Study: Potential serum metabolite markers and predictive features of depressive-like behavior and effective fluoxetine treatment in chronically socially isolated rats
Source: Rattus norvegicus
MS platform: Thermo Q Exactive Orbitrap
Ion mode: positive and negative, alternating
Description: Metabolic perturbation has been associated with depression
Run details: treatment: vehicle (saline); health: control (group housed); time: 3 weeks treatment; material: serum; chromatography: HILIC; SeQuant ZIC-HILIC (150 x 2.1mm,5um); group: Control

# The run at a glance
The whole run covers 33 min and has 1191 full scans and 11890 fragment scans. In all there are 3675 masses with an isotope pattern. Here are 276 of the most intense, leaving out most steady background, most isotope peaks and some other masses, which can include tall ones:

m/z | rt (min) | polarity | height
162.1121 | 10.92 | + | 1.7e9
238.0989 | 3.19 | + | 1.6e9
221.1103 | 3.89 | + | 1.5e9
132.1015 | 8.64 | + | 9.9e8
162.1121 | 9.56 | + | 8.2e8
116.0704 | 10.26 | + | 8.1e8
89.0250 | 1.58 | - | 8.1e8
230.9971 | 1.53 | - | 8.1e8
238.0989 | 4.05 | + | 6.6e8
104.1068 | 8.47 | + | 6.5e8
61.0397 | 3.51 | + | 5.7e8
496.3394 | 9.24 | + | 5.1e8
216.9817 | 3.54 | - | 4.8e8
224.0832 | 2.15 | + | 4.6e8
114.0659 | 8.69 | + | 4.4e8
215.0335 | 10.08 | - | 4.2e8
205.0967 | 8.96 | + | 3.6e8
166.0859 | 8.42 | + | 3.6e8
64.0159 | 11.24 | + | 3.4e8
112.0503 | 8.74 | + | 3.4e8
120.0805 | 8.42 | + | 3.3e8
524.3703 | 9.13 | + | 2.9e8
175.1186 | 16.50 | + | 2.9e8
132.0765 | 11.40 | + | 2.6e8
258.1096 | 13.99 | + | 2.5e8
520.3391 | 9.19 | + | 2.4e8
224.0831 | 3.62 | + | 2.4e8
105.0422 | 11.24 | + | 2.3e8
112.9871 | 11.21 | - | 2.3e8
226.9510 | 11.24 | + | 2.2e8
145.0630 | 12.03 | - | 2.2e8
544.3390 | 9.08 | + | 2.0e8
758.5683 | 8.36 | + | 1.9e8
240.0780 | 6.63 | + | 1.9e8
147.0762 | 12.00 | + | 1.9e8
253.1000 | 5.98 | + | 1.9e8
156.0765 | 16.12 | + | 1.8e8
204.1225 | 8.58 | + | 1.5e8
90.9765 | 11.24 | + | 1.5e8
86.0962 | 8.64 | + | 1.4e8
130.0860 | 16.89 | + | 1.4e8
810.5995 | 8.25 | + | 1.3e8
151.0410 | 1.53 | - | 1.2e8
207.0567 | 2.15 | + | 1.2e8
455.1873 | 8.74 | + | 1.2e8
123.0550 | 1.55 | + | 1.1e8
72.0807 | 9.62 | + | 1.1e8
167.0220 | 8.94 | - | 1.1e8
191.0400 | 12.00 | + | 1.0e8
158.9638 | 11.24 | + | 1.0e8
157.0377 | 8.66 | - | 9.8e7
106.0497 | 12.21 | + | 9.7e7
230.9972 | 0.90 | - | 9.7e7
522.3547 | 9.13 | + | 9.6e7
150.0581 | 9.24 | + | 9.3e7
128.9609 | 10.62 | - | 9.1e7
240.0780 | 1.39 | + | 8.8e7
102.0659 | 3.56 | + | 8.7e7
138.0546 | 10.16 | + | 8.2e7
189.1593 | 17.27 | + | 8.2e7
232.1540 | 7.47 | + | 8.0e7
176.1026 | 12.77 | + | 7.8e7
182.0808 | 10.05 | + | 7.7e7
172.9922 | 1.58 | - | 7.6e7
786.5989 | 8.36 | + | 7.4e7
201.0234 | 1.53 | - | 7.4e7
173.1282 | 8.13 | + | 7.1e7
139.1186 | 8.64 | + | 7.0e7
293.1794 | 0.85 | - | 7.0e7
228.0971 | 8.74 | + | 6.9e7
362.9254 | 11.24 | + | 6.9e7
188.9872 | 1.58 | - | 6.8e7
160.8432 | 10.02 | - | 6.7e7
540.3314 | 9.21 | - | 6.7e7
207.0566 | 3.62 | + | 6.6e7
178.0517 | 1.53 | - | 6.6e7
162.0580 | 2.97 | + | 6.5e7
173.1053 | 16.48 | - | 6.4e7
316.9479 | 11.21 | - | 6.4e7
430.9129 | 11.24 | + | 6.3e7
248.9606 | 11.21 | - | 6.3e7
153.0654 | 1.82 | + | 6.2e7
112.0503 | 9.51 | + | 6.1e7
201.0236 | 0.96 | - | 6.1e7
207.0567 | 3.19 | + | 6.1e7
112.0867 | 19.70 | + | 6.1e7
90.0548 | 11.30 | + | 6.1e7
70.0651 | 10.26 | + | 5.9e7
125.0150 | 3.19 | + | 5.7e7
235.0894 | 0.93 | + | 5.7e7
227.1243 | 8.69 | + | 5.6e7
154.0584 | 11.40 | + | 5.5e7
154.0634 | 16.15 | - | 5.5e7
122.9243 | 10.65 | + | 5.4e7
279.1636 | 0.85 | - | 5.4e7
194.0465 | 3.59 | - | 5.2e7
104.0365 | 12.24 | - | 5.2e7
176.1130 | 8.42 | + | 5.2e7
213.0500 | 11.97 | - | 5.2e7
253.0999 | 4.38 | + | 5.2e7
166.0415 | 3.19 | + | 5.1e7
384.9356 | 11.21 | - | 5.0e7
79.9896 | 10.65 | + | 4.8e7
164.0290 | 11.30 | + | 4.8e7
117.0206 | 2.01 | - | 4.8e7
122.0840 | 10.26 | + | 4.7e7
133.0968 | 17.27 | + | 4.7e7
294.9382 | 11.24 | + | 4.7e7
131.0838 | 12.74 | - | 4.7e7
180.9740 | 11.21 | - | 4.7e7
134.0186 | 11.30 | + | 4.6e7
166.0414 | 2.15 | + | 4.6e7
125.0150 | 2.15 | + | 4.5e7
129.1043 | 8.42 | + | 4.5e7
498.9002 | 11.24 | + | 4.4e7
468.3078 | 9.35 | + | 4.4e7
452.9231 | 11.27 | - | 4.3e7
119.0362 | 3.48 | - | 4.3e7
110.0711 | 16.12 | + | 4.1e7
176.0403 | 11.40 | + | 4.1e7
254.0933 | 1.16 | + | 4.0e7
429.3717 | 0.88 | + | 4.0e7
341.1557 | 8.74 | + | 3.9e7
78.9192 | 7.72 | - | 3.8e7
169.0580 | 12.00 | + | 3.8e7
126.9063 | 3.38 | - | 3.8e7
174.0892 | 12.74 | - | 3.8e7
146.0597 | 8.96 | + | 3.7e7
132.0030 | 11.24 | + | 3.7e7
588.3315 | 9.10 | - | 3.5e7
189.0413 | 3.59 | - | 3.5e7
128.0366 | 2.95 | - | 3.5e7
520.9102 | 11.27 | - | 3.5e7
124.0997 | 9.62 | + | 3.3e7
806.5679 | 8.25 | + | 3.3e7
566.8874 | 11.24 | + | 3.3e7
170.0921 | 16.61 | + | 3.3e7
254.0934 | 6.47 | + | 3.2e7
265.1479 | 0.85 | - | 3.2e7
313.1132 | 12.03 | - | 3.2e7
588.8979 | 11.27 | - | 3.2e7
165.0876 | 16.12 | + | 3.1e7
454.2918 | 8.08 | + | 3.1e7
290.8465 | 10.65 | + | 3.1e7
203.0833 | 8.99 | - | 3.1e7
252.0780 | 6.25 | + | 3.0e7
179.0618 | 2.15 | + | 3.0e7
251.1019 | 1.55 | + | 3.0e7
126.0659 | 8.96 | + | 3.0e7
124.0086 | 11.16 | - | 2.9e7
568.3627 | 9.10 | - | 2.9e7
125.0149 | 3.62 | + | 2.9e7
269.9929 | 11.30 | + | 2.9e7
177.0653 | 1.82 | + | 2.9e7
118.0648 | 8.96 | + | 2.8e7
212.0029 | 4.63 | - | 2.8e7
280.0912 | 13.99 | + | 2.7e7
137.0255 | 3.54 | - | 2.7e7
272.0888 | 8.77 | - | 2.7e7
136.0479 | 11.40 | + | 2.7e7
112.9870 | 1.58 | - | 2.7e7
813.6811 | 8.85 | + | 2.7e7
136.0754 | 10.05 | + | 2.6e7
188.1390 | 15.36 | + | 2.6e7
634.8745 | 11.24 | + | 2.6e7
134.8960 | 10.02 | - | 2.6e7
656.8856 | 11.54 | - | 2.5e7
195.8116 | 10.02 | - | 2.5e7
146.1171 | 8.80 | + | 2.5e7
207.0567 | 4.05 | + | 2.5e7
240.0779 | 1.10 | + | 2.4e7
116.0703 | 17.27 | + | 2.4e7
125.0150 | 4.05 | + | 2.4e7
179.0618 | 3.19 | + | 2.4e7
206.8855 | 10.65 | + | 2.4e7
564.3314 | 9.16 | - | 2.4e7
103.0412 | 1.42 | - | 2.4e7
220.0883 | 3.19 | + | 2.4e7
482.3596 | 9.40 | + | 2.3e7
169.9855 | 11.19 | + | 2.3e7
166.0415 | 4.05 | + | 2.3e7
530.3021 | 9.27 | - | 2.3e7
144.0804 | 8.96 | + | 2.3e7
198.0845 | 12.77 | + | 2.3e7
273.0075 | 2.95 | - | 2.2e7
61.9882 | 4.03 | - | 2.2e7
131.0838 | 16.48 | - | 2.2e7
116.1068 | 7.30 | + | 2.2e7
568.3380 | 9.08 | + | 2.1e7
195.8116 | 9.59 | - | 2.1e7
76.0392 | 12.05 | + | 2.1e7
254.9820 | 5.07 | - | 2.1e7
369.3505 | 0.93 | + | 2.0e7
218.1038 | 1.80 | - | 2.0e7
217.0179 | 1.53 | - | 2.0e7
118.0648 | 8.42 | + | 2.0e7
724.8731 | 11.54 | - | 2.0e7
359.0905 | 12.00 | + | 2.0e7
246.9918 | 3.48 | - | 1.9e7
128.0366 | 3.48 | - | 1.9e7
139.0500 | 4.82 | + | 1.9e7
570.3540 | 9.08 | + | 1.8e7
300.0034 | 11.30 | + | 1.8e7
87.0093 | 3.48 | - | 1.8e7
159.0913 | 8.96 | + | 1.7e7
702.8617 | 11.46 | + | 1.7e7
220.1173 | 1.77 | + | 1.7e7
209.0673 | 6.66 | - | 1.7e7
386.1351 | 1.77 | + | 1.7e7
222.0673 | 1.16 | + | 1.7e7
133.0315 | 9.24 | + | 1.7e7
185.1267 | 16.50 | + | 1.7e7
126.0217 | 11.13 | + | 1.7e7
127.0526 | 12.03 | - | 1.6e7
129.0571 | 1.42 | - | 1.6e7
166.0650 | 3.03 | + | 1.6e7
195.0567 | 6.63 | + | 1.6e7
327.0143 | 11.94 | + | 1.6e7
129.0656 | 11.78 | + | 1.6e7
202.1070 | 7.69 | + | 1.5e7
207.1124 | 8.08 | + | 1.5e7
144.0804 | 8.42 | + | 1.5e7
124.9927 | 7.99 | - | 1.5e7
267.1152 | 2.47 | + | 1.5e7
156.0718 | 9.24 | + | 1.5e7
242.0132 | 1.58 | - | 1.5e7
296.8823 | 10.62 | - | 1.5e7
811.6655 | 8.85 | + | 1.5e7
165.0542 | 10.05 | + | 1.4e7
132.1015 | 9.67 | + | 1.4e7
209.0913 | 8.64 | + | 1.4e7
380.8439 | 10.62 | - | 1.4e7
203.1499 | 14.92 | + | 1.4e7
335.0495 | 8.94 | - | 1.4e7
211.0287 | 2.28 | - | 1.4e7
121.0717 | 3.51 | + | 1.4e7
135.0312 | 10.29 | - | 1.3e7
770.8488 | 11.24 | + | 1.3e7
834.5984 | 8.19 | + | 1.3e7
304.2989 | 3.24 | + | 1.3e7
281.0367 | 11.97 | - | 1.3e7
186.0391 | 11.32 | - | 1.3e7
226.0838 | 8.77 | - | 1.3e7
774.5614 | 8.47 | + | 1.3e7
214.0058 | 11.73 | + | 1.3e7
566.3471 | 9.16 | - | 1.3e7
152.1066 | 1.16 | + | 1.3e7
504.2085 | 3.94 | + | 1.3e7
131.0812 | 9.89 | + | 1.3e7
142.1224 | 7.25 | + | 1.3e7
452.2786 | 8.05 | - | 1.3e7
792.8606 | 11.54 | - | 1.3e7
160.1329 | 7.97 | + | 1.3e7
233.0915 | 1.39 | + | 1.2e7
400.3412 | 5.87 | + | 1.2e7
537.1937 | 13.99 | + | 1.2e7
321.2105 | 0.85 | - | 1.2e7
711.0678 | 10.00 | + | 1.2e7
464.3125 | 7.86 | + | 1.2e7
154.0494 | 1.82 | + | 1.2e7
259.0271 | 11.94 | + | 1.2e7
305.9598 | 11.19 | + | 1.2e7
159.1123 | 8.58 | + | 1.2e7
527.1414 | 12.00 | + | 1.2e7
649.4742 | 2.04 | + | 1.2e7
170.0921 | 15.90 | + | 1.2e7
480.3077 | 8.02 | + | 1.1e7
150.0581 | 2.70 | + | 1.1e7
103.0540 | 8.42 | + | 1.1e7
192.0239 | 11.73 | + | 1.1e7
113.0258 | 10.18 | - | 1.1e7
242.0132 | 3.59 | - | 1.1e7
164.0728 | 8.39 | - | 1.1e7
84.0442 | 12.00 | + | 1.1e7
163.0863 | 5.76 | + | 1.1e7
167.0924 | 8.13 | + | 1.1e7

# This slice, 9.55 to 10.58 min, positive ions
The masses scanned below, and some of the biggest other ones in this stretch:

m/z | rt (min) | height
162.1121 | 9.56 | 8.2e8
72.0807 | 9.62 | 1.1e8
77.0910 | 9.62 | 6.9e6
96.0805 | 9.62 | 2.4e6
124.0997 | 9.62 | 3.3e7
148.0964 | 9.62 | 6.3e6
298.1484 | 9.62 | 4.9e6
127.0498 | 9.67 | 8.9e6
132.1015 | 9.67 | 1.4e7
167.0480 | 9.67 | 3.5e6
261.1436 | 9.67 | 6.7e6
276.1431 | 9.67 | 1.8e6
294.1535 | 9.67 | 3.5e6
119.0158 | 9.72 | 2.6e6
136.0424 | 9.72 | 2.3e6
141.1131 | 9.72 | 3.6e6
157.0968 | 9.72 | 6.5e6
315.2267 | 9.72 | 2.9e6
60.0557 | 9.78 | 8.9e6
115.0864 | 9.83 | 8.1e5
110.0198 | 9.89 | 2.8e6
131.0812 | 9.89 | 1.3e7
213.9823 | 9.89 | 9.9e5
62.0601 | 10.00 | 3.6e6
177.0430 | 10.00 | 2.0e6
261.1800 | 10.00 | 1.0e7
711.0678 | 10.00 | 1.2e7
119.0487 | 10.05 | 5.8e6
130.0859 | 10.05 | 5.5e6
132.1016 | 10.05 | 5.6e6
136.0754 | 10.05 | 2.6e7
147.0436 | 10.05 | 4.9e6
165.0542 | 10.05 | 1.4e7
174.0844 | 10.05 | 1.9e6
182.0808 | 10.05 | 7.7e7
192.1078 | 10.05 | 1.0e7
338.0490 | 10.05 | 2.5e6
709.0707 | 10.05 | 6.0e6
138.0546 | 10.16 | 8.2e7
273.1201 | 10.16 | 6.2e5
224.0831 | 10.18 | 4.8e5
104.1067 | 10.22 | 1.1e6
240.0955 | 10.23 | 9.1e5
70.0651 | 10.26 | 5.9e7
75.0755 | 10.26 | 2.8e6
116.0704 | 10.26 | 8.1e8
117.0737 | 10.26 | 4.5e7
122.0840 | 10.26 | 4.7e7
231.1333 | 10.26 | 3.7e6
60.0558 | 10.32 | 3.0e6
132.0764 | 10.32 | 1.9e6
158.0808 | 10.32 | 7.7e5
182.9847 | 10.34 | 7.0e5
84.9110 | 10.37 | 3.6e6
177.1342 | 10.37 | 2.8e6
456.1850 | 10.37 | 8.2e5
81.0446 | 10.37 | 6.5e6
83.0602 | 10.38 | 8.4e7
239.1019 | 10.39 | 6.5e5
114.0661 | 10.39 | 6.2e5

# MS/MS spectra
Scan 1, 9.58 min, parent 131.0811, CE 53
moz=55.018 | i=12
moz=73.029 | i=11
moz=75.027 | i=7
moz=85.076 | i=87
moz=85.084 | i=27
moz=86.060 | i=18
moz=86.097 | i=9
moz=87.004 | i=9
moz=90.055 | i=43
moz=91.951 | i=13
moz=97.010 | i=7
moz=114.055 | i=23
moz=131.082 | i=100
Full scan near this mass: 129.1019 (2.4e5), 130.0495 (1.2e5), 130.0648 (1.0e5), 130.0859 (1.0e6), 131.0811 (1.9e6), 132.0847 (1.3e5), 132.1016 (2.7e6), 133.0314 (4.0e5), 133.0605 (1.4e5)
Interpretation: Composition C5H11N2O2+; not identified further.
Peak formulas, by exact mass:
- 55.018: C3H3O+ (C2H8N2O lost)
- 73.029: C3H5O2+ (C2H6N2 lost)
- 85.076: C4H9N2+ (CH2O2 lost)
- 86.060: C4H8NO+ (CH3NO lost)
- 90.055: C3H8NO2+ (C2H3N lost)
- 114.055: C5H8NO2+ (NH3 lost)
- 131.082: C5H11N2O2+ precursor

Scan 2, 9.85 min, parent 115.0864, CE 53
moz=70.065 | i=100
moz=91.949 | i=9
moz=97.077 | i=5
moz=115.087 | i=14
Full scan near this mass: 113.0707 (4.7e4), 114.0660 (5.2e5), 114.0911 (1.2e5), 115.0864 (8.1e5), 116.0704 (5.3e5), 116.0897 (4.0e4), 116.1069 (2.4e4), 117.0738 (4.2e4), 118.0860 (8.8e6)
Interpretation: Composition C5H11N2O+; not identified further.
Peak formulas, by exact mass:
- 70.065: C4H8N+ (CH3NO lost)
- 97.077: C5H9N2+ (H2O lost)
- 115.087: C5H11N2O+ precursor

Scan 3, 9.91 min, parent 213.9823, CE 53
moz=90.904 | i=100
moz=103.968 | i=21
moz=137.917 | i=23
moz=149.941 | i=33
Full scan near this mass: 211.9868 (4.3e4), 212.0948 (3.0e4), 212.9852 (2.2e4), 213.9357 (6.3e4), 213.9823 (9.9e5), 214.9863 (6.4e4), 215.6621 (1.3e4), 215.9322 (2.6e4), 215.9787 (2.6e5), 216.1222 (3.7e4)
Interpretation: Likely inorganic or metal-containing ion.

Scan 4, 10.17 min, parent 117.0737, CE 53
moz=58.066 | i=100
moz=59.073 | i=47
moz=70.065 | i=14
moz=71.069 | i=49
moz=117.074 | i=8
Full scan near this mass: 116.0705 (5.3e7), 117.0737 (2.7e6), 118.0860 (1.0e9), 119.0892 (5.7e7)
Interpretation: [M+H]+ of C5H9NO2, probably Proline, O=C(O)C1CCCN1. Likely class: Carboxylic acids and derivatives. The selected precursor is its M+1 isotope peak.

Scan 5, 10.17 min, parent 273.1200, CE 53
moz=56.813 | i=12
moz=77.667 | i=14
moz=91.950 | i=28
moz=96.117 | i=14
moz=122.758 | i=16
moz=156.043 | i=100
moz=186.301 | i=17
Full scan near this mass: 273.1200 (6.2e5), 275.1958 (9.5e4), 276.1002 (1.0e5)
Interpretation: Best ion formula, uncertain: C13H18N2NaO3+. Some main peaks are unassigned, so the spectrum may be mixed.

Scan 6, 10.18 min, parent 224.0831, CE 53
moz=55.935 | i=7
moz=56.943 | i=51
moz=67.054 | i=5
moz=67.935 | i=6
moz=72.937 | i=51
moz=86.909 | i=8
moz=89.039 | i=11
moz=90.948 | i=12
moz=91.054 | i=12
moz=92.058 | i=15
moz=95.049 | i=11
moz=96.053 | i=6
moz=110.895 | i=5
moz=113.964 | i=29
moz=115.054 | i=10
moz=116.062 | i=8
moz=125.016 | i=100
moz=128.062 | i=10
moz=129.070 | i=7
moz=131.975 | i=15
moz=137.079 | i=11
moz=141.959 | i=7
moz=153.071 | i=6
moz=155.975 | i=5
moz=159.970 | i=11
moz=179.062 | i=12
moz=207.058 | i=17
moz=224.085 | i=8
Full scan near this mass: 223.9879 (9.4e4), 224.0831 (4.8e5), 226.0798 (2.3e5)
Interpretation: Composition C12H15ClNO+; not identified further. Some main peaks are unassigned, so the spectrum may be mixed.

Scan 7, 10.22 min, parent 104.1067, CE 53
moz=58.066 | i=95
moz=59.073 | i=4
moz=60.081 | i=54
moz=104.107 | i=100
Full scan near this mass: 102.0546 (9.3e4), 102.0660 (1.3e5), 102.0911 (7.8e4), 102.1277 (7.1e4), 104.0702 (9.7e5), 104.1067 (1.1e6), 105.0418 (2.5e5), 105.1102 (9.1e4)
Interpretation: Tentatively Choline, C[N+](C)(C)CCO or a related isomer (C5H14NO, [M]+). Likely class: Organonitrogen compounds.
Peak formulas, by exact mass:
- 58.066: C3H8N+ (C2H6O lost)
- 60.081: C3H10N+ (C2H4O lost)
- 104.107: C5H14NO+ precursor
Ranked candidates for C5H14NO [M]+:
- Choline, C[N+](C)(C)CCO, p=0.46
- other, p=0.54

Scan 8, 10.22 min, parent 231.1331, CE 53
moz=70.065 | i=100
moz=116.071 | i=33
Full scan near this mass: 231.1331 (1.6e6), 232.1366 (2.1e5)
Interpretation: Best ion formula, uncertain: C10H19N2O4+.
Peak formulas, by exact mass:
- 70.065: C4H8N+ (C6H11NO4 lost)
- 116.071: C5H10NO2+ (C5H9NO2 lost)

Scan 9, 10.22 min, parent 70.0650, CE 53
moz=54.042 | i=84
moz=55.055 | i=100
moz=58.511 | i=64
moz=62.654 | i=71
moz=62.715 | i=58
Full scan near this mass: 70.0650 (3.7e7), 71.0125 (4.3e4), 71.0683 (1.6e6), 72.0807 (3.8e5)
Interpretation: Composition C4H8N+; not identified further.

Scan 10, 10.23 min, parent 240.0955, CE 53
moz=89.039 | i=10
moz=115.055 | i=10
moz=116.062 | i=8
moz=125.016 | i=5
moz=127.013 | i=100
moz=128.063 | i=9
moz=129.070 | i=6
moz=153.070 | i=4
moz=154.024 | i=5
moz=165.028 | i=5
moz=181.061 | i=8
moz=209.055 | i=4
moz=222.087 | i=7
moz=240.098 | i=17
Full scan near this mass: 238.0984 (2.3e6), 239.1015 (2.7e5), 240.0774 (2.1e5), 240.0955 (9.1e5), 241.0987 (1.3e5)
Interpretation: Composition C13H17ClNO+; not identified further. The selected precursor is its M+2 isotope peak.

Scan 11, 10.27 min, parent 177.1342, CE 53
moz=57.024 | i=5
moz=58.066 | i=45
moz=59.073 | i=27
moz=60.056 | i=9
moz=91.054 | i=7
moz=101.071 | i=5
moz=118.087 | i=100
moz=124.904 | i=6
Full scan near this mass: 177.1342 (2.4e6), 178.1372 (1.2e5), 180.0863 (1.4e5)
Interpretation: Best ion formula, uncertain: C6H17N4O2+.
Peak formulas, by exact mass:
- 58.066: C3H8N+ (C3H9N3O2 lost)
- 101.071: C4H9N2O+ (C2H8N2O lost)
- 118.087: C5H12NO2+ (CH5N3 lost)

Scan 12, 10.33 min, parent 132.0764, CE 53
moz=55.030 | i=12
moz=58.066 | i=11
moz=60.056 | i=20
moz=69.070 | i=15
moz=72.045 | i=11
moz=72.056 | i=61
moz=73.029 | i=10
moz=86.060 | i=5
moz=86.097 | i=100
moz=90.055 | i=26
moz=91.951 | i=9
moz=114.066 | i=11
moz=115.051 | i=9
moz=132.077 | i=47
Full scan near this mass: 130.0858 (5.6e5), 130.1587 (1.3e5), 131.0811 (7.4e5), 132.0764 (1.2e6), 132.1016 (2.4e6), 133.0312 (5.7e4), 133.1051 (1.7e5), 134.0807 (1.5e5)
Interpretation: [M+H]+ of C4H9N3O2, probably 3-Guanidinopropionic acid, NC(N)=NCCC(=O)O. The spectrum may be mixed.
Peak formulas, by exact mass:
- 55.030: C2H3N2+ (C2H7NO2 lost)
- 58.066: C3H8N+ (CH2N2O2 lost)
- 72.045: C3H6NO+ (CH4N2O lost)
- 73.029: C3H5O2+ (CH5N3 lost)
- 90.055: C3H8NO2+ (CH2N2 lost)
- 114.066: C4H8N3O+ (H2O lost)
- 115.051: C4H7N2O2+ (NH3 lost)
- 132.077: C4H10N3O2+ precursor
Ranked candidates for C4H9N3O2 [M+H]+:
- 3-Guanidinopropionic acid, NC(N)=NCCC(=O)O, p=0.72
- 3-(hydrazinylmethylideneamino)propanoic acid, NN=CNCCC(=O)O, p=0.05
- other, p=0.23

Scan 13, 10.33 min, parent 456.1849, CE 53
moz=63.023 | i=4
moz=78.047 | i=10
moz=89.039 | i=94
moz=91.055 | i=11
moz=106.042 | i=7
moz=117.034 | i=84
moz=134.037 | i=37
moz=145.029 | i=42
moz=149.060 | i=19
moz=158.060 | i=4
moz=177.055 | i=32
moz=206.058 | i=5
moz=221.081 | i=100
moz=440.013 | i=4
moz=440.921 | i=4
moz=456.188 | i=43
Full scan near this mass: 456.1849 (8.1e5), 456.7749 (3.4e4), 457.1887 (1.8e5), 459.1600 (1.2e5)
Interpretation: Formula candidates: C21H30NO10+ 0.81. Under C21H30NO10+: assigned product ions: 221.081 C12H13O4+, 177.055 C10H9O3+, 158.060 C10H8NO+, 149.060 C9H9O2+, 145.029 C9H5O2+, 117.034 C8H5O+, 91.055 C7H7+, 89.039 C7H5+, 63.023 C5H3+.

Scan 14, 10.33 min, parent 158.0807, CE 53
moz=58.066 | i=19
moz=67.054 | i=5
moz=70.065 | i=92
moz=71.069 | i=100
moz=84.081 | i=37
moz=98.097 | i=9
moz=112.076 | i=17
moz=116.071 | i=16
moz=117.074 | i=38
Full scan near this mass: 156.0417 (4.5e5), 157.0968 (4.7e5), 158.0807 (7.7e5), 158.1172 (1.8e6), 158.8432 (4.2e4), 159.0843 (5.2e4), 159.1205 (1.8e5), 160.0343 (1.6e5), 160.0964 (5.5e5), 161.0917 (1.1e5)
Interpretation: Likely formula C7H11NO3 ([M+H]+, ion C7H12NO3+). The spectrum may be mixed.
Peak formulas, by exact mass:
- 58.066: C3H8N+ (C4H4O3 lost)
- 67.054: C5H7+ (C2H5NO3 lost)
- 70.065: C4H8N+ (C3H4O3 lost)
- 84.081: C5H10N+ (C2H2O3 lost)
- 112.076: C6H10NO+ (CH2O2 lost)
- 116.071: C5H10NO2+ (C2H2O lost)
Ranked candidates for C7H11NO3 [M+H]+:
- N-acetylproline, CC(=O)N1CCCC1C(=O)O, p=0.21
- other, p=0.79

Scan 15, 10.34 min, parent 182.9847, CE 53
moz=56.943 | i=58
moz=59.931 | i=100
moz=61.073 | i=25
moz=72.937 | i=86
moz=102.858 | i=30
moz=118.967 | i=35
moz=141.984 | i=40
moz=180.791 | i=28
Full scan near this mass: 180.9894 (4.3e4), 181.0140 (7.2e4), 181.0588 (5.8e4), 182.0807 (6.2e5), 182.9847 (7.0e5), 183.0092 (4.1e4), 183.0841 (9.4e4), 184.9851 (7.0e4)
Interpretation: Likely inorganic or metal-containing ion.

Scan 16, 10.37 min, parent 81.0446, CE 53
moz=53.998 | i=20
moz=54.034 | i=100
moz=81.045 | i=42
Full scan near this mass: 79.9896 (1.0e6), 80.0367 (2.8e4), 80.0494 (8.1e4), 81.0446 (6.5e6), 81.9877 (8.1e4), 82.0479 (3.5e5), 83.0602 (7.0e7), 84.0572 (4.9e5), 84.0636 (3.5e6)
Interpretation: Likely formula C4H4N2 ([M+H]+, ion C4H5N2+).
Peak formulas, by exact mass:
- 54.034: C3H4N+ (HCN lost)
- 81.045: C4H5N2+ precursor
Ranked candidates for C4H4N2 [M+H]+:
- Pyrimidine, c1cncnc1, p=0.29
- Pyridazine, c1ccnnc1, p=0.07
- Pyrazine, c1cnccn1, p=0.07
- other, p=0.57

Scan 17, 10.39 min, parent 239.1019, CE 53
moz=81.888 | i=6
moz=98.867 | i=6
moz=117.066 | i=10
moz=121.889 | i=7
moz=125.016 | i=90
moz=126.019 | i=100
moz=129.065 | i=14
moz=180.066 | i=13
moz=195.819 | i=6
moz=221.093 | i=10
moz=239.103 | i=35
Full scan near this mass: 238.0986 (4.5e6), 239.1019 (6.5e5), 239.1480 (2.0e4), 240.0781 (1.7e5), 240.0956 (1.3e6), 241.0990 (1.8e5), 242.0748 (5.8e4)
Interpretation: Best ion formula, uncertain: C13H17ClNO+. The selected precursor is its M+1 isotope peak.

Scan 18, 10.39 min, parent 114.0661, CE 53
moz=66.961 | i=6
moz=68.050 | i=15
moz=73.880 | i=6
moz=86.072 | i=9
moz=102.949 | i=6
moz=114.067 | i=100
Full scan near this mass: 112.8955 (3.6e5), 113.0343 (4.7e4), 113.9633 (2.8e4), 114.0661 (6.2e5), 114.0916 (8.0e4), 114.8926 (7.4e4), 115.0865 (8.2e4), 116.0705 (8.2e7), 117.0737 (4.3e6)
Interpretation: Composition C4H8N3O+; not identified further.

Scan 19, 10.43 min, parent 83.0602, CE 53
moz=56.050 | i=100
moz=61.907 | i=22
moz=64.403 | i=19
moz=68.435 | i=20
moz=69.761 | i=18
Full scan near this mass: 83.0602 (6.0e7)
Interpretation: Likely formula C4H6N2 ([M+H]+, ion C4H7N2+). A better scan would help confirm this.
Peak formulas, by exact mass:
- 56.050: C3H6N+ (HCN lost)
Ranked candidates for C4H6N2 [M+H]+:
- Fomepizole, Cc1cn[nH]c1, p=0.37
- 1-Methylimidazole, Cn1ccnc1, p=0.12
- 4-methylimidazole, Cc1cnc[nH]1, p=0.05
- other, p=0.46

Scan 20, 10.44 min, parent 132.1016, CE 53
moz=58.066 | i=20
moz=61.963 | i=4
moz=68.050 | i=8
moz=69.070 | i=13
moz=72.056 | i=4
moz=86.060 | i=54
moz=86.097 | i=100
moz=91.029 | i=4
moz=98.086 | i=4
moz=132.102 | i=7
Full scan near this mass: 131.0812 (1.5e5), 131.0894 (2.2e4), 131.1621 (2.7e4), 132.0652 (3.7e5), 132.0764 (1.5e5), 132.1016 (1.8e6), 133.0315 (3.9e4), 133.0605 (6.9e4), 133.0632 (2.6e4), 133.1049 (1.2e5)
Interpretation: Likely formula C6H13NO2 ([M+H]+, ion C6H14NO2+). A better scan would help confirm this.
Peak formulas, by exact mass:
- 58.066: C3H8N+ (C3H6O2 lost)
- 68.050: C4H6N+
- 69.070: C5H9+ (CH5NO2 lost)
- 86.060: C4H8NO+ (C2H6O lost)
- 86.097: C5H12N+ (CH2O2 lost)
- 132.102: C6H14NO2+ precursor
Ranked candidates for C6H13NO2 [M+H]+:
- Isoleucine, CCC(C)C(N)C(=O)O, p=0.25
- Leucine, CC(C)CC(N)C(=O)O, p=0.06
- other, p=0.69

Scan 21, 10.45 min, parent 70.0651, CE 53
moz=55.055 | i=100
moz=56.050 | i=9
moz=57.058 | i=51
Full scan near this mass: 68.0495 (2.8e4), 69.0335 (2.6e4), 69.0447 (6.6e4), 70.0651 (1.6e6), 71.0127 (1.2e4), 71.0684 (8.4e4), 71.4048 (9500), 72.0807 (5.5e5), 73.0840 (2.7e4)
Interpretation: Best ion formula, uncertain: C4H8N+.

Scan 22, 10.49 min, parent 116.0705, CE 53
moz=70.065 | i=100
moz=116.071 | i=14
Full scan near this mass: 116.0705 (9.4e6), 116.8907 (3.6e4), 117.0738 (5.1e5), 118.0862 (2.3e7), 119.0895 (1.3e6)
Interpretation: [M+H]+ of C5H9NO2, probably Proline, O=C(O)C1CCCN1. Likely class: Carboxylic acids and derivatives.
Peak formulas, by exact mass:
- 70.065: C4H8N+ pyrrolinium (proline/pyrrolidine immonium)
- 116.071: C5H10NO2+ precursor
Ranked candidates for C5H9NO2 [M+H]+:
- Proline, O=C(O)C1CCCN1, p=0.77
- 2-(prop-1-enylamino)acetic acid, CC=CNCC(=O)O, p=0.03
- other, p=0.20

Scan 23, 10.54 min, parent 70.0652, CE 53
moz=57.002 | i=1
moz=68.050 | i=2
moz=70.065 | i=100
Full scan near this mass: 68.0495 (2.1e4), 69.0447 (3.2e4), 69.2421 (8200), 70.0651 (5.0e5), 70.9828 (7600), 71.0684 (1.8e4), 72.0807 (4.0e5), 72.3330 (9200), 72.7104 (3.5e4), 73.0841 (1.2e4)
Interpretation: Elutes with scan 22, whose fragments include this mass, so it may be a piece broken off in the ion source. Without that clue: Composition C4H8N+; not identified further. Possibly formed in the source.

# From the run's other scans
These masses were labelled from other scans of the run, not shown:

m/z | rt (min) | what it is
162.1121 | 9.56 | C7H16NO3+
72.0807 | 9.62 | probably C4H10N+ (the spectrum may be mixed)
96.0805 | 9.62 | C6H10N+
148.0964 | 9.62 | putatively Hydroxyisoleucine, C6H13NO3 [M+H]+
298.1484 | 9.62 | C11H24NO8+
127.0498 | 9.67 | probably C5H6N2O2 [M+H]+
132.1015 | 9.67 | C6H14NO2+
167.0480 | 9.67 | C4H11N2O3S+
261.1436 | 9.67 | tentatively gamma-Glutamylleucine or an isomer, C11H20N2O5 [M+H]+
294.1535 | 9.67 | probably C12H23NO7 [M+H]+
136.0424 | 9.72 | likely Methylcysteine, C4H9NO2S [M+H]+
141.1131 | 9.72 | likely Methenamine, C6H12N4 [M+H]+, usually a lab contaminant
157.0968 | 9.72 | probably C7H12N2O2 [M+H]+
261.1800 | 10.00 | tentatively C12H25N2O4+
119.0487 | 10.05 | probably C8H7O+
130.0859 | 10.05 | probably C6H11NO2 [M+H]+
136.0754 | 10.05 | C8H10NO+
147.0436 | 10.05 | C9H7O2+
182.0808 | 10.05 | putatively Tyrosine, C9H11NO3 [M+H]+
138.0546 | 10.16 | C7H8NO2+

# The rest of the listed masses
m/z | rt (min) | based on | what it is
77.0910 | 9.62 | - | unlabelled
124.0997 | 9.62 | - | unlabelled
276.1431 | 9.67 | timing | probably [M+H-H2O]+ of the molecule that gives 294.1535 (C12H23NO7)
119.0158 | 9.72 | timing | probably [M+H-NH3]+ of the molecule that gives 136.0424 (likely Methylcysteine)
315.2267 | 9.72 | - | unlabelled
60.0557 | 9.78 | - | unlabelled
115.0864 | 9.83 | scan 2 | C5H11N2O+
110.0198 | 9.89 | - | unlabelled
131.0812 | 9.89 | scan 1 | C5H11N2O2+
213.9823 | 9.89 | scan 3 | probably an inorganic or metal-containing ion
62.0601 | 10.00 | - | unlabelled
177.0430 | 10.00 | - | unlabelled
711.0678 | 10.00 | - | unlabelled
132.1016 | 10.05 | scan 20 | probably C6H13NO2 [M+H]+
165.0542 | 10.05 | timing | probably [M+H-NH3]+ of the molecule that gives 182.0808 (putatively Tyrosine)
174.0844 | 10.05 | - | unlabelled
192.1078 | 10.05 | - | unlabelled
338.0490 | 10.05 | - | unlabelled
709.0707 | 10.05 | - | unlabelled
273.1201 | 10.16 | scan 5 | tentatively C13H18N2NaO3+ (the spectrum may be mixed)
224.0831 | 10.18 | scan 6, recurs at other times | probably C12H15ClNO+ (the spectrum may be mixed) (perhaps background, or a peak's tail)
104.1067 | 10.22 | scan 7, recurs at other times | tentatively Choline or an isomer, C5H14NO [M]+ (perhaps background, or a peak's tail)
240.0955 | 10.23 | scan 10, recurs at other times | perhaps an isotope peak of C13H17ClNO+ (perhaps background, or a peak's tail)
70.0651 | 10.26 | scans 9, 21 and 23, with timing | C4H8N+, probably an in-source fragment of the molecule that gives 116.0704 (likely Proline)
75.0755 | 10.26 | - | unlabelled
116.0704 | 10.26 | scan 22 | likely Proline, C5H9NO2 [M+H]+
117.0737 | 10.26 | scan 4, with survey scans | probably an isotope peak of 116.0704
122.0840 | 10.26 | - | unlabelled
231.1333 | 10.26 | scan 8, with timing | probably [2M+H]+ of the molecule that gives 116.0704 (likely Proline)
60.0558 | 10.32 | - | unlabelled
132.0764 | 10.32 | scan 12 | likely 3-Guanidinopropionic acid, C4H9N3O2 [M+H]+ (the spectrum may be mixed)
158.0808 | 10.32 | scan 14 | probably C7H11NO3 [M+H]+ (the spectrum may be mixed)
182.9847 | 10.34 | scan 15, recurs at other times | probably an inorganic or metal-containing ion (perhaps background, or a peak's tail)
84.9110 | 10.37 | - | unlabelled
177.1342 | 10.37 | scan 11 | tentatively C6H17N4O2+
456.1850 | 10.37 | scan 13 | unlabelled
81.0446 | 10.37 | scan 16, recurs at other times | probably C4H4N2 [M+H]+ (perhaps background, or a peak's tail)
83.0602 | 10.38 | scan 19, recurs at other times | probably C4H6N2 [M+H]+ (perhaps background, or a peak's tail)
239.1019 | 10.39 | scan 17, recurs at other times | perhaps an isotope peak of C13H17ClNO+ (perhaps background, or a peak's tail)
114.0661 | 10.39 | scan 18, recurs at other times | probably C4H8N3O+ (perhaps background, or a peak's tail)

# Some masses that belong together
- At 9.67 min, 2 masses probably come from one molecule, C12H23NO7: 294.1535 [M+H]+ and 276.1431 [M+H-H2O]+.
- At 9.72 min, 2 masses probably come from one molecule, likely Methylcysteine (C4H9NO2S): 136.0424 [M+H]+ and 119.0158 [M+H-NH3]+.
- At 10.05 min, 2 masses probably come from one molecule, putatively Tyrosine (C9H11NO3): 182.0808 [M+H]+ and 165.0542 [M+H-NH3]+.
- At 10.26 min, 3 masses probably come from one molecule, likely Proline (C5H9NO2): 116.0704 [M+H]+, 231.1333 [2M+H]+ and 70.0651 fragment.